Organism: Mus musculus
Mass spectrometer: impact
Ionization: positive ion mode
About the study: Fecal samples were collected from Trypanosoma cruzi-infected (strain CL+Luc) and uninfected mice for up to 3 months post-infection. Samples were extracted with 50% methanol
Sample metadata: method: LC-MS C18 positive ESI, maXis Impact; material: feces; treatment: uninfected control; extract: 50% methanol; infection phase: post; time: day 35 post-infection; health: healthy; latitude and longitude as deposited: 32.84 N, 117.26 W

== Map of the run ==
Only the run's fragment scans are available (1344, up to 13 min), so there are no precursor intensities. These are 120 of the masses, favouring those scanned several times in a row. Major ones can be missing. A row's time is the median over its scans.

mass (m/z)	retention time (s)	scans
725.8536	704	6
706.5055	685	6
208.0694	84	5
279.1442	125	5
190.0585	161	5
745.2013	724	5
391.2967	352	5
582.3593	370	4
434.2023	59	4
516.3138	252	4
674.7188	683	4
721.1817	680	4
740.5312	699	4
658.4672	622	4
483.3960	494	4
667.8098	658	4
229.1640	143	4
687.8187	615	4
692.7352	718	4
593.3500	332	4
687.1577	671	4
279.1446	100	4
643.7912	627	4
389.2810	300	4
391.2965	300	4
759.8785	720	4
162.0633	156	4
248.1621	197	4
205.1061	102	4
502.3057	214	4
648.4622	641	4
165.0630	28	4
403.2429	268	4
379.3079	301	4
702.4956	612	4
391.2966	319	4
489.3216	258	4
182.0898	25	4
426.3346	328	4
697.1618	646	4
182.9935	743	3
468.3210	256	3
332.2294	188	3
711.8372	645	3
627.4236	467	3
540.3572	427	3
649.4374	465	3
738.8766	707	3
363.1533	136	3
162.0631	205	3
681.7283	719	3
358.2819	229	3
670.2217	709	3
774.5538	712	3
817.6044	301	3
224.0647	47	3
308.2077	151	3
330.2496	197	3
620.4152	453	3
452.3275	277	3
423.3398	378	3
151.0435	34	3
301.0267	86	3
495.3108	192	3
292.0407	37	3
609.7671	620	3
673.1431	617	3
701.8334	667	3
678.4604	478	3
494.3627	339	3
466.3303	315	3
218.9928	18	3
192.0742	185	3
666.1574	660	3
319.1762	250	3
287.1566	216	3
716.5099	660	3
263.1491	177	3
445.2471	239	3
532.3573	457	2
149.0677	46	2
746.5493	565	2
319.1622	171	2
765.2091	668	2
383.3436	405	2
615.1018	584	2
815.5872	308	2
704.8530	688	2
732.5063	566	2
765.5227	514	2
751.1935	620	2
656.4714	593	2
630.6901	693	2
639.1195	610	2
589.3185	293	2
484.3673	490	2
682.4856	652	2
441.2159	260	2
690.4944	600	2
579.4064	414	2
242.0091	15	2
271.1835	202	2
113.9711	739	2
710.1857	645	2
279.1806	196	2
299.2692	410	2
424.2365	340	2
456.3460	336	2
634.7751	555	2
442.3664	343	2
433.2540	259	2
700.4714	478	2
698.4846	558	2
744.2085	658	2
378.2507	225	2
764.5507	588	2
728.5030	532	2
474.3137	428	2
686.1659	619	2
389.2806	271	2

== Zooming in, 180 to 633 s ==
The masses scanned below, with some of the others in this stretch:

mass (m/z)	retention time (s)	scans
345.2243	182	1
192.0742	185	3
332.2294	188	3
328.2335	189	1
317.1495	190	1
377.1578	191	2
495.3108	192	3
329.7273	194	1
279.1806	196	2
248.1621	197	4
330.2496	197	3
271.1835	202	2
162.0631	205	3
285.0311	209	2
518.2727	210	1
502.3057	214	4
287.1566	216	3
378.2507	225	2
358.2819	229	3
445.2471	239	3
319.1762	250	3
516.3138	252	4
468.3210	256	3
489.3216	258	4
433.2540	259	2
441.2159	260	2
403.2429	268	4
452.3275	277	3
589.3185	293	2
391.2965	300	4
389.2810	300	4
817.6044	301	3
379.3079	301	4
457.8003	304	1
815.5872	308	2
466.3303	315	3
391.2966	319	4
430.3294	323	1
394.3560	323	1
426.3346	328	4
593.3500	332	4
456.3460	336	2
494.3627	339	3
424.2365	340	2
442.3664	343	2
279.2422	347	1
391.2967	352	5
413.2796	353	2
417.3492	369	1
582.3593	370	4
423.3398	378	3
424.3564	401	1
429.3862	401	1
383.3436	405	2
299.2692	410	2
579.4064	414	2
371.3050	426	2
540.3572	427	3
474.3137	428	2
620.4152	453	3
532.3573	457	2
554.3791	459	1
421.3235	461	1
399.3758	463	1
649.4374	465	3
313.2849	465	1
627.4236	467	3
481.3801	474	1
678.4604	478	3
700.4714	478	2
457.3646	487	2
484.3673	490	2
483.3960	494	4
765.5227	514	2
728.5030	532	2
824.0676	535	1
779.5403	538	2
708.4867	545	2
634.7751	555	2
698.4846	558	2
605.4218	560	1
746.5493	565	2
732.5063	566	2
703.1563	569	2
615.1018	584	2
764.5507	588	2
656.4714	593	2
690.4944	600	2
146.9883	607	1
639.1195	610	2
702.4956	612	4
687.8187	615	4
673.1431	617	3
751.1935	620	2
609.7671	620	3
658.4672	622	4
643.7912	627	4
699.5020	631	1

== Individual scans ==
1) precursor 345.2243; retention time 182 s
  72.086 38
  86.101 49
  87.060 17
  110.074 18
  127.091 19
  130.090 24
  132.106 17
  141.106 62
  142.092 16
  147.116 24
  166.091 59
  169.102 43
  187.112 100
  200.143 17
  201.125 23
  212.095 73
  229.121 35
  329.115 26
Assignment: Best ion formula, uncertain: C14H29N6O4+. This spectrum alone may not be enough to confirm it. Some main peaks are unassigned, so the spectrum may be mixed.

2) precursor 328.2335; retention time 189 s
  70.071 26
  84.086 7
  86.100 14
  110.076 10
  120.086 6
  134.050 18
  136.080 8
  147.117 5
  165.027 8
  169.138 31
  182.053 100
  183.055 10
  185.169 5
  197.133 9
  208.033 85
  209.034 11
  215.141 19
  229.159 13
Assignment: Best ion formula, uncertain: C14H34NO7+. This spectrum alone may not be enough to confirm it. Some main peaks are unassigned, so the spectrum may be mixed.

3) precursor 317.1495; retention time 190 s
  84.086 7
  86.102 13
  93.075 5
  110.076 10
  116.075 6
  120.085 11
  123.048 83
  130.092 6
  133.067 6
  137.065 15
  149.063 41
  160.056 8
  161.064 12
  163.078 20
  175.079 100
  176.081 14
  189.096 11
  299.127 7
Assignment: Best ion formula, uncertain: C15H22N2NaO4+. Another ion of the same compound would help confirm this. Some main peaks are unassigned, so the spectrum may be mixed.

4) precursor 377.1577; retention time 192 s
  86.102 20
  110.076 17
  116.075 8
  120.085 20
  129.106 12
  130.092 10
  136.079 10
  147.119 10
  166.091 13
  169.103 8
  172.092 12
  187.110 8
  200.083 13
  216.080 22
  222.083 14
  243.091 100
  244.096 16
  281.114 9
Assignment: Low-mass fragments fit 169.103 C13H13+, 147.119 C11H15+.

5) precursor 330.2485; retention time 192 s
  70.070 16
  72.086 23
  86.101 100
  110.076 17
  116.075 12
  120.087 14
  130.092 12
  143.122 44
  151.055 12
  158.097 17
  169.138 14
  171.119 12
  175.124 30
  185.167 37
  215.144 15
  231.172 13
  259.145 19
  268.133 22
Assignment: No annotation.

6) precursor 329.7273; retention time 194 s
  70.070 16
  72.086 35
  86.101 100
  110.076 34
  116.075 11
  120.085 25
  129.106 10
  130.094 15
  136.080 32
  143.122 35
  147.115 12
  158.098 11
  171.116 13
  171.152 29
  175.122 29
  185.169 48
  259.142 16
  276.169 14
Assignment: No annotation.

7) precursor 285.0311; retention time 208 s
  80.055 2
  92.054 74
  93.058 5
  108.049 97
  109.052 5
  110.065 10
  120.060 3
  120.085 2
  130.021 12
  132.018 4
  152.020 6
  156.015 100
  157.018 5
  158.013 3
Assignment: Tentative formulas, best first: C7H14N2O6PS+, score 0.10.

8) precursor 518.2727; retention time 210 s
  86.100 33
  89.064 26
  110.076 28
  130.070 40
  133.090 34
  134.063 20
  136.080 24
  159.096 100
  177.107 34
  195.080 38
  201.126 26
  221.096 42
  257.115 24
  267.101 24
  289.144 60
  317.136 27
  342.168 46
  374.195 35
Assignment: Best ion formula, uncertain: C28H40NO8+. This spectrum alone may not be enough to confirm it.

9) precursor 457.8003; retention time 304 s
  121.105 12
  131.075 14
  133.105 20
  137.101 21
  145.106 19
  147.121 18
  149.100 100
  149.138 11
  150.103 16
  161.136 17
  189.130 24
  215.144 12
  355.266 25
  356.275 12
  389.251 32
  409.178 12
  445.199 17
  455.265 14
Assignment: No confident match or formula.

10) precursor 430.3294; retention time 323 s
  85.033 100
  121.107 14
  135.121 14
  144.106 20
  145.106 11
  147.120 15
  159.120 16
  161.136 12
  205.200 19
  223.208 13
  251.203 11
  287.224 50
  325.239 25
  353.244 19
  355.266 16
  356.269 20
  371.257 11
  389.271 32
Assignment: Precursor loses C3H9N to 371.257.

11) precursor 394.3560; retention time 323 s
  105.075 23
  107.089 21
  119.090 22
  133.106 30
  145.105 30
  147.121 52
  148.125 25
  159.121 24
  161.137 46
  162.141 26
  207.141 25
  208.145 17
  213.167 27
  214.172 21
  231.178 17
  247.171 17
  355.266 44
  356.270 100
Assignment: Best ion formula, uncertain: C21H48NO5+. This spectrum alone may not be enough to confirm it. Some main peaks are unassigned, so the spectrum may be mixed.

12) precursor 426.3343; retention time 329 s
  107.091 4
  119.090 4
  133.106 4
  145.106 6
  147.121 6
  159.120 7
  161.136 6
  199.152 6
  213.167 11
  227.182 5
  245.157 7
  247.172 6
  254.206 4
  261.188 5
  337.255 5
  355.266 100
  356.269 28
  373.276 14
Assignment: Tentative formulas, best first: C23H44N3O4+, score 0.10.

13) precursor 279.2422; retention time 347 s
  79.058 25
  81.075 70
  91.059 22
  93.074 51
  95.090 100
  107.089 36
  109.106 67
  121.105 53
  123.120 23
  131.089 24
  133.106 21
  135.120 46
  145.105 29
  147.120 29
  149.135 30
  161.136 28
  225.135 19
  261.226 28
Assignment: Unassigned.

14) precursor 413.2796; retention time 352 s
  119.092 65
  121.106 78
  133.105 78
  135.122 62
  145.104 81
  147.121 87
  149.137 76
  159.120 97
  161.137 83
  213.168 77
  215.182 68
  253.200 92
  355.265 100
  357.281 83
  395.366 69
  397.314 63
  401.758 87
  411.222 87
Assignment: Best ion formula, uncertain: C25H37N2O3+.

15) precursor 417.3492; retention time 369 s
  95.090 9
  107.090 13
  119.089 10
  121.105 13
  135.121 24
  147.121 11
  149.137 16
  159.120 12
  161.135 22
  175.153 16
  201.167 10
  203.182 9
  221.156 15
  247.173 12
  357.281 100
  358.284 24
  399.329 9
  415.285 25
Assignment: Tentative formulas, best first: C26H45N2O2+, score 0.17.

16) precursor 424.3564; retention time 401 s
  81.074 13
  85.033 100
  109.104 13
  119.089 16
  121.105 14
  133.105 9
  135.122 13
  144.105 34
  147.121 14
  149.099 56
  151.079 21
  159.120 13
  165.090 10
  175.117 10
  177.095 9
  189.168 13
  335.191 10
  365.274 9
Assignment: Unassigned.

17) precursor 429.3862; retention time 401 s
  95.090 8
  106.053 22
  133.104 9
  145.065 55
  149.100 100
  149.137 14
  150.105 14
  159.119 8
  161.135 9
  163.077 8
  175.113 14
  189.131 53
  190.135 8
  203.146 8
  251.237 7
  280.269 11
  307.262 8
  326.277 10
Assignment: Low-mass fragments fit 159.119 C12H15+. Tentative formulas, best first: C25H53N2OS+, score 0.10.

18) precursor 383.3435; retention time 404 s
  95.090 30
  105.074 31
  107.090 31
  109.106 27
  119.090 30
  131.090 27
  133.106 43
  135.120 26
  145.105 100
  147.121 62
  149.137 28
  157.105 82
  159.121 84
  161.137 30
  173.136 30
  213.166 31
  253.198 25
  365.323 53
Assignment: Best ion formula, uncertain: C26H43N2+. This spectrum alone may not be enough to confirm it. Some main peaks are unassigned, so the spectrum may be mixed.

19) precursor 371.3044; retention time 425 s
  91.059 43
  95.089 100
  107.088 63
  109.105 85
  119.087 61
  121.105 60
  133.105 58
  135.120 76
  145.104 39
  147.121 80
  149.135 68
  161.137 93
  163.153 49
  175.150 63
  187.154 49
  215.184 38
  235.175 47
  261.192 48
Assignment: Low-mass fragments fit 119.087 C9H11+, 107.088 C8H11+.

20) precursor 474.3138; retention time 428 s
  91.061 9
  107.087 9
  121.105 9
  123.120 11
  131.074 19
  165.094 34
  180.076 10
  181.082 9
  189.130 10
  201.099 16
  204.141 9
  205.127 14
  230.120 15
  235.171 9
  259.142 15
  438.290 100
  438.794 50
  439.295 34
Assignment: Precursor loses 2 H2O to 438.290. Low-mass fragments fit 107.087 C8H11+.

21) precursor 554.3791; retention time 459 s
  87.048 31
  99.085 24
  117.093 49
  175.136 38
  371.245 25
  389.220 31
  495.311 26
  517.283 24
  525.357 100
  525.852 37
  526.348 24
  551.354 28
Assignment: Precursor loses C2H4 to 526.348. Low-mass fragments fit 117.093 C6H13O2+.

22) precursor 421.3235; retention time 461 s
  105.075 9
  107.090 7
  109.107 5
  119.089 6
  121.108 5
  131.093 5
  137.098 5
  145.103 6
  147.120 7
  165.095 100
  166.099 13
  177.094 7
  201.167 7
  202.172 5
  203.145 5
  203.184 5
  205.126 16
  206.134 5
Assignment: Low-mass fragments fit 145.103 C11H13+, 137.098 C9H13O+.

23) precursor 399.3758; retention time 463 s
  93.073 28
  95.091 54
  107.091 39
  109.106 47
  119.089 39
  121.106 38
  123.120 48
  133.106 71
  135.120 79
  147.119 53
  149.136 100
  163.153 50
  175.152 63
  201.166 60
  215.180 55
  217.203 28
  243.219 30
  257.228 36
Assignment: Best ion formula, uncertain: C27H47N2+. A better scan would help confirm this.

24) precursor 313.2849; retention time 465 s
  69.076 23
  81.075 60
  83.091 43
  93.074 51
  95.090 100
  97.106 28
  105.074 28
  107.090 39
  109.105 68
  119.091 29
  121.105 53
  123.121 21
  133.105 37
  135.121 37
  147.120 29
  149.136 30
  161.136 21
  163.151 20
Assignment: Best ion formula, uncertain: C18H37N2O2+. A better scan would help confirm this. Some main peaks are unassigned, so the spectrum may be mixed.

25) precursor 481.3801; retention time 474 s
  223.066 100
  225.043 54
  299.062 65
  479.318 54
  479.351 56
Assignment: Reads as siloxane background ion.

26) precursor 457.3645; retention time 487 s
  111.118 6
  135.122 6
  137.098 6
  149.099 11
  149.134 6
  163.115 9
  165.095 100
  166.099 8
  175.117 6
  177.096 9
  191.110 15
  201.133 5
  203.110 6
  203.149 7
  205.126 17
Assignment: Low-mass fragments fit 149.134 C11H17+, 137.098 C9H13O+, 111.118 C8H15+.

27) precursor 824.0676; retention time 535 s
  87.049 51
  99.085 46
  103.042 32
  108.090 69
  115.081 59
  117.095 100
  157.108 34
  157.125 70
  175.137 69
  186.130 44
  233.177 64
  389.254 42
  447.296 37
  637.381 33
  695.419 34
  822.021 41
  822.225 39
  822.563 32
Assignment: Low-mass fragments fit 157.125 C9H17O2+.

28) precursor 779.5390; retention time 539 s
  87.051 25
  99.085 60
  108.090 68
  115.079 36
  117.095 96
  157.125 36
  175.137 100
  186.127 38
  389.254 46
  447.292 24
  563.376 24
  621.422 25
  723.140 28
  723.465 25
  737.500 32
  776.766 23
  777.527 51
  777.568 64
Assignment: Low-mass fragments fit 157.125 C9H17O2+.

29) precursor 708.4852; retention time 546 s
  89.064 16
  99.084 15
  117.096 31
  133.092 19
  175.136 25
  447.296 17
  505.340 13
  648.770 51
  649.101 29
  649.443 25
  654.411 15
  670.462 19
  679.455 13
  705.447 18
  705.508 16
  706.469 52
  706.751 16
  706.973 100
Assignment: Unknown.

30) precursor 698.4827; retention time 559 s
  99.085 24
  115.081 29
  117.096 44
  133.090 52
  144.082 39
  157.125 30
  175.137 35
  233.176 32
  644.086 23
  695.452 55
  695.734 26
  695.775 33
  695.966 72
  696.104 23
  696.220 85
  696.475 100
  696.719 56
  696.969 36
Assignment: Low-mass fragments fit 157.125 C9H17O2+, 144.082 C10H10N+.

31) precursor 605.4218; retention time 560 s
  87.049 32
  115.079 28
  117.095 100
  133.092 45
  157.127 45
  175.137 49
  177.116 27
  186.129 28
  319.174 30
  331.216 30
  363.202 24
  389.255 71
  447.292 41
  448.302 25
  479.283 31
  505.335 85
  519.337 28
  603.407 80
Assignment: No annotation.

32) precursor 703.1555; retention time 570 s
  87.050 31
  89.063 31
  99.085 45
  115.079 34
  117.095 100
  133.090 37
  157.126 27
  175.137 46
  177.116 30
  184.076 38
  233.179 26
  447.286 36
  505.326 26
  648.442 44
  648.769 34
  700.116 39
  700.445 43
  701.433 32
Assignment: Reads as siloxane background ion. A better scan would help confirm this.

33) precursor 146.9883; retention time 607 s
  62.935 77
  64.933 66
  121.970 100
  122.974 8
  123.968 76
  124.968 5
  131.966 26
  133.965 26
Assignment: Reads as inorganic or metal-containing ion.

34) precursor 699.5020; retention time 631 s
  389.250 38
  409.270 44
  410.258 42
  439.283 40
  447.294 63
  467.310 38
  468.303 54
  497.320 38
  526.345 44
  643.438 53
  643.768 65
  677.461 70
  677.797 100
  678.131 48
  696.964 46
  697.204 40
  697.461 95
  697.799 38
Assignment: Precursor loses C4H8 to 643.438.

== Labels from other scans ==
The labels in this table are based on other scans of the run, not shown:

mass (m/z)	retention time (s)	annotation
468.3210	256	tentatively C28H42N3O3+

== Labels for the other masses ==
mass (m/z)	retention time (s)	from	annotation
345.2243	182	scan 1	tentatively C14H29N6O4+ (the spectrum may be mixed)
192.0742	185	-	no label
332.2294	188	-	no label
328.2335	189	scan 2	tentatively C14H34NO7+ (the spectrum may be mixed)
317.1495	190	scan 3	tentatively C15H22N2NaO4+ (the spectrum may be mixed)
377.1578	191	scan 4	no label
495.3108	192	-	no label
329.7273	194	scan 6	no label
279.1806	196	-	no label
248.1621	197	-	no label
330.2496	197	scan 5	no label
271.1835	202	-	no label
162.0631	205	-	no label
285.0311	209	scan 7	no label
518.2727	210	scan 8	tentatively C28H40NO8+
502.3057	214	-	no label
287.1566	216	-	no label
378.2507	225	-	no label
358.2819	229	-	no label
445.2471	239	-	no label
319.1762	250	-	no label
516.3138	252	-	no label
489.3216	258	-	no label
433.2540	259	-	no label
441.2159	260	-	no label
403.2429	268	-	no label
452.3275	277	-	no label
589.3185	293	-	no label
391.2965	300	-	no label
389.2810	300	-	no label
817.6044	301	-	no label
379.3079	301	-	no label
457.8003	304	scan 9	no label
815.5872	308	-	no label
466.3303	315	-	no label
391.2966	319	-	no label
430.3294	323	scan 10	no label
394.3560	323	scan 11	tentatively C21H48NO5+ (the spectrum may be mixed)
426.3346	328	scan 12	no label
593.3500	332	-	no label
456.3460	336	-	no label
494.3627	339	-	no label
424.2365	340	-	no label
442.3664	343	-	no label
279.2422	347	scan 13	no label
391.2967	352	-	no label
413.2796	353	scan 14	tentatively C25H37N2O3+
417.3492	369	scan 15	no label
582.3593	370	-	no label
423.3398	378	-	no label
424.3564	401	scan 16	no label
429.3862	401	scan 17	no label
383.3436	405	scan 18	tentatively C26H43N2+ (the spectrum may be mixed)
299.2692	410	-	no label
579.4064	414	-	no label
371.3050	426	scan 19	no label
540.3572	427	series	probably a PEG-type polymer or detergent, in a series with steps of C2H4O
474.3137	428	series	probably a PEG-type polymer or detergent, in a series with steps of C2H4O
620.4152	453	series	probably a PEG-type polymer or detergent, in a series with steps of C2H4O
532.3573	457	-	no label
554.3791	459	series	probably a PEG-type polymer or detergent, in a series with steps of C2H4O
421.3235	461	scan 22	no label
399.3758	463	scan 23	tentatively C27H47N2+
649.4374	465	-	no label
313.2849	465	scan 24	tentatively C18H37N2O2+ (the spectrum may be mixed)
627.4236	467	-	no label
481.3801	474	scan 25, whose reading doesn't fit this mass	no label
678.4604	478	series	probably a PEG-type polymer or detergent, in a series with steps of C2H4O
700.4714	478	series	probably a PEG-type polymer or detergent, in a series with steps of C2H4O
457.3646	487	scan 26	no label
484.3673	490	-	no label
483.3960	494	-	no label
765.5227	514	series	probably a PEG-type polymer or detergent, in a series with steps of C2H4O
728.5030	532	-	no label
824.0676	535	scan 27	no label
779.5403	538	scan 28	no label
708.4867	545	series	probably a PEG-type polymer or detergent, in a series with steps of C2H4O
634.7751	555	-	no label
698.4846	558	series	probably a PEG-type polymer or detergent, in a series with steps of C2H4O
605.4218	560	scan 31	no label
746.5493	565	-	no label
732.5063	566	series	probably a PEG-type polymer or detergent, in a series with steps of C2H4O
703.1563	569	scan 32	probably a siloxane background ion, in a PEG-type series, so probably a contaminant
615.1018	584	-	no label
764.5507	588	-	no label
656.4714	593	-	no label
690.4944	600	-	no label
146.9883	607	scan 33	probably an inorganic or metal-containing ion
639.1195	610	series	probably a PEG-type polymer or detergent, in a series with steps of C2H4O
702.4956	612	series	probably a PEG-type polymer or detergent, in a series with steps of C2H4O
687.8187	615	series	probably a PEG-type polymer or detergent, in a series with steps of C2H4O
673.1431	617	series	probably a PEG-type polymer or detergent, in a series with steps of C2H4O
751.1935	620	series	probably a PEG-type polymer or detergent, in a series with steps of C2H4O
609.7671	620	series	probably a PEG-type polymer or detergent, in a series with steps of C2H4O
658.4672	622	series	probably a PEG-type polymer or detergent, in a series with steps of C2H4O
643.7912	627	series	probably a PEG-type polymer or detergent, in a series with steps of C2H4O
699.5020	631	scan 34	no label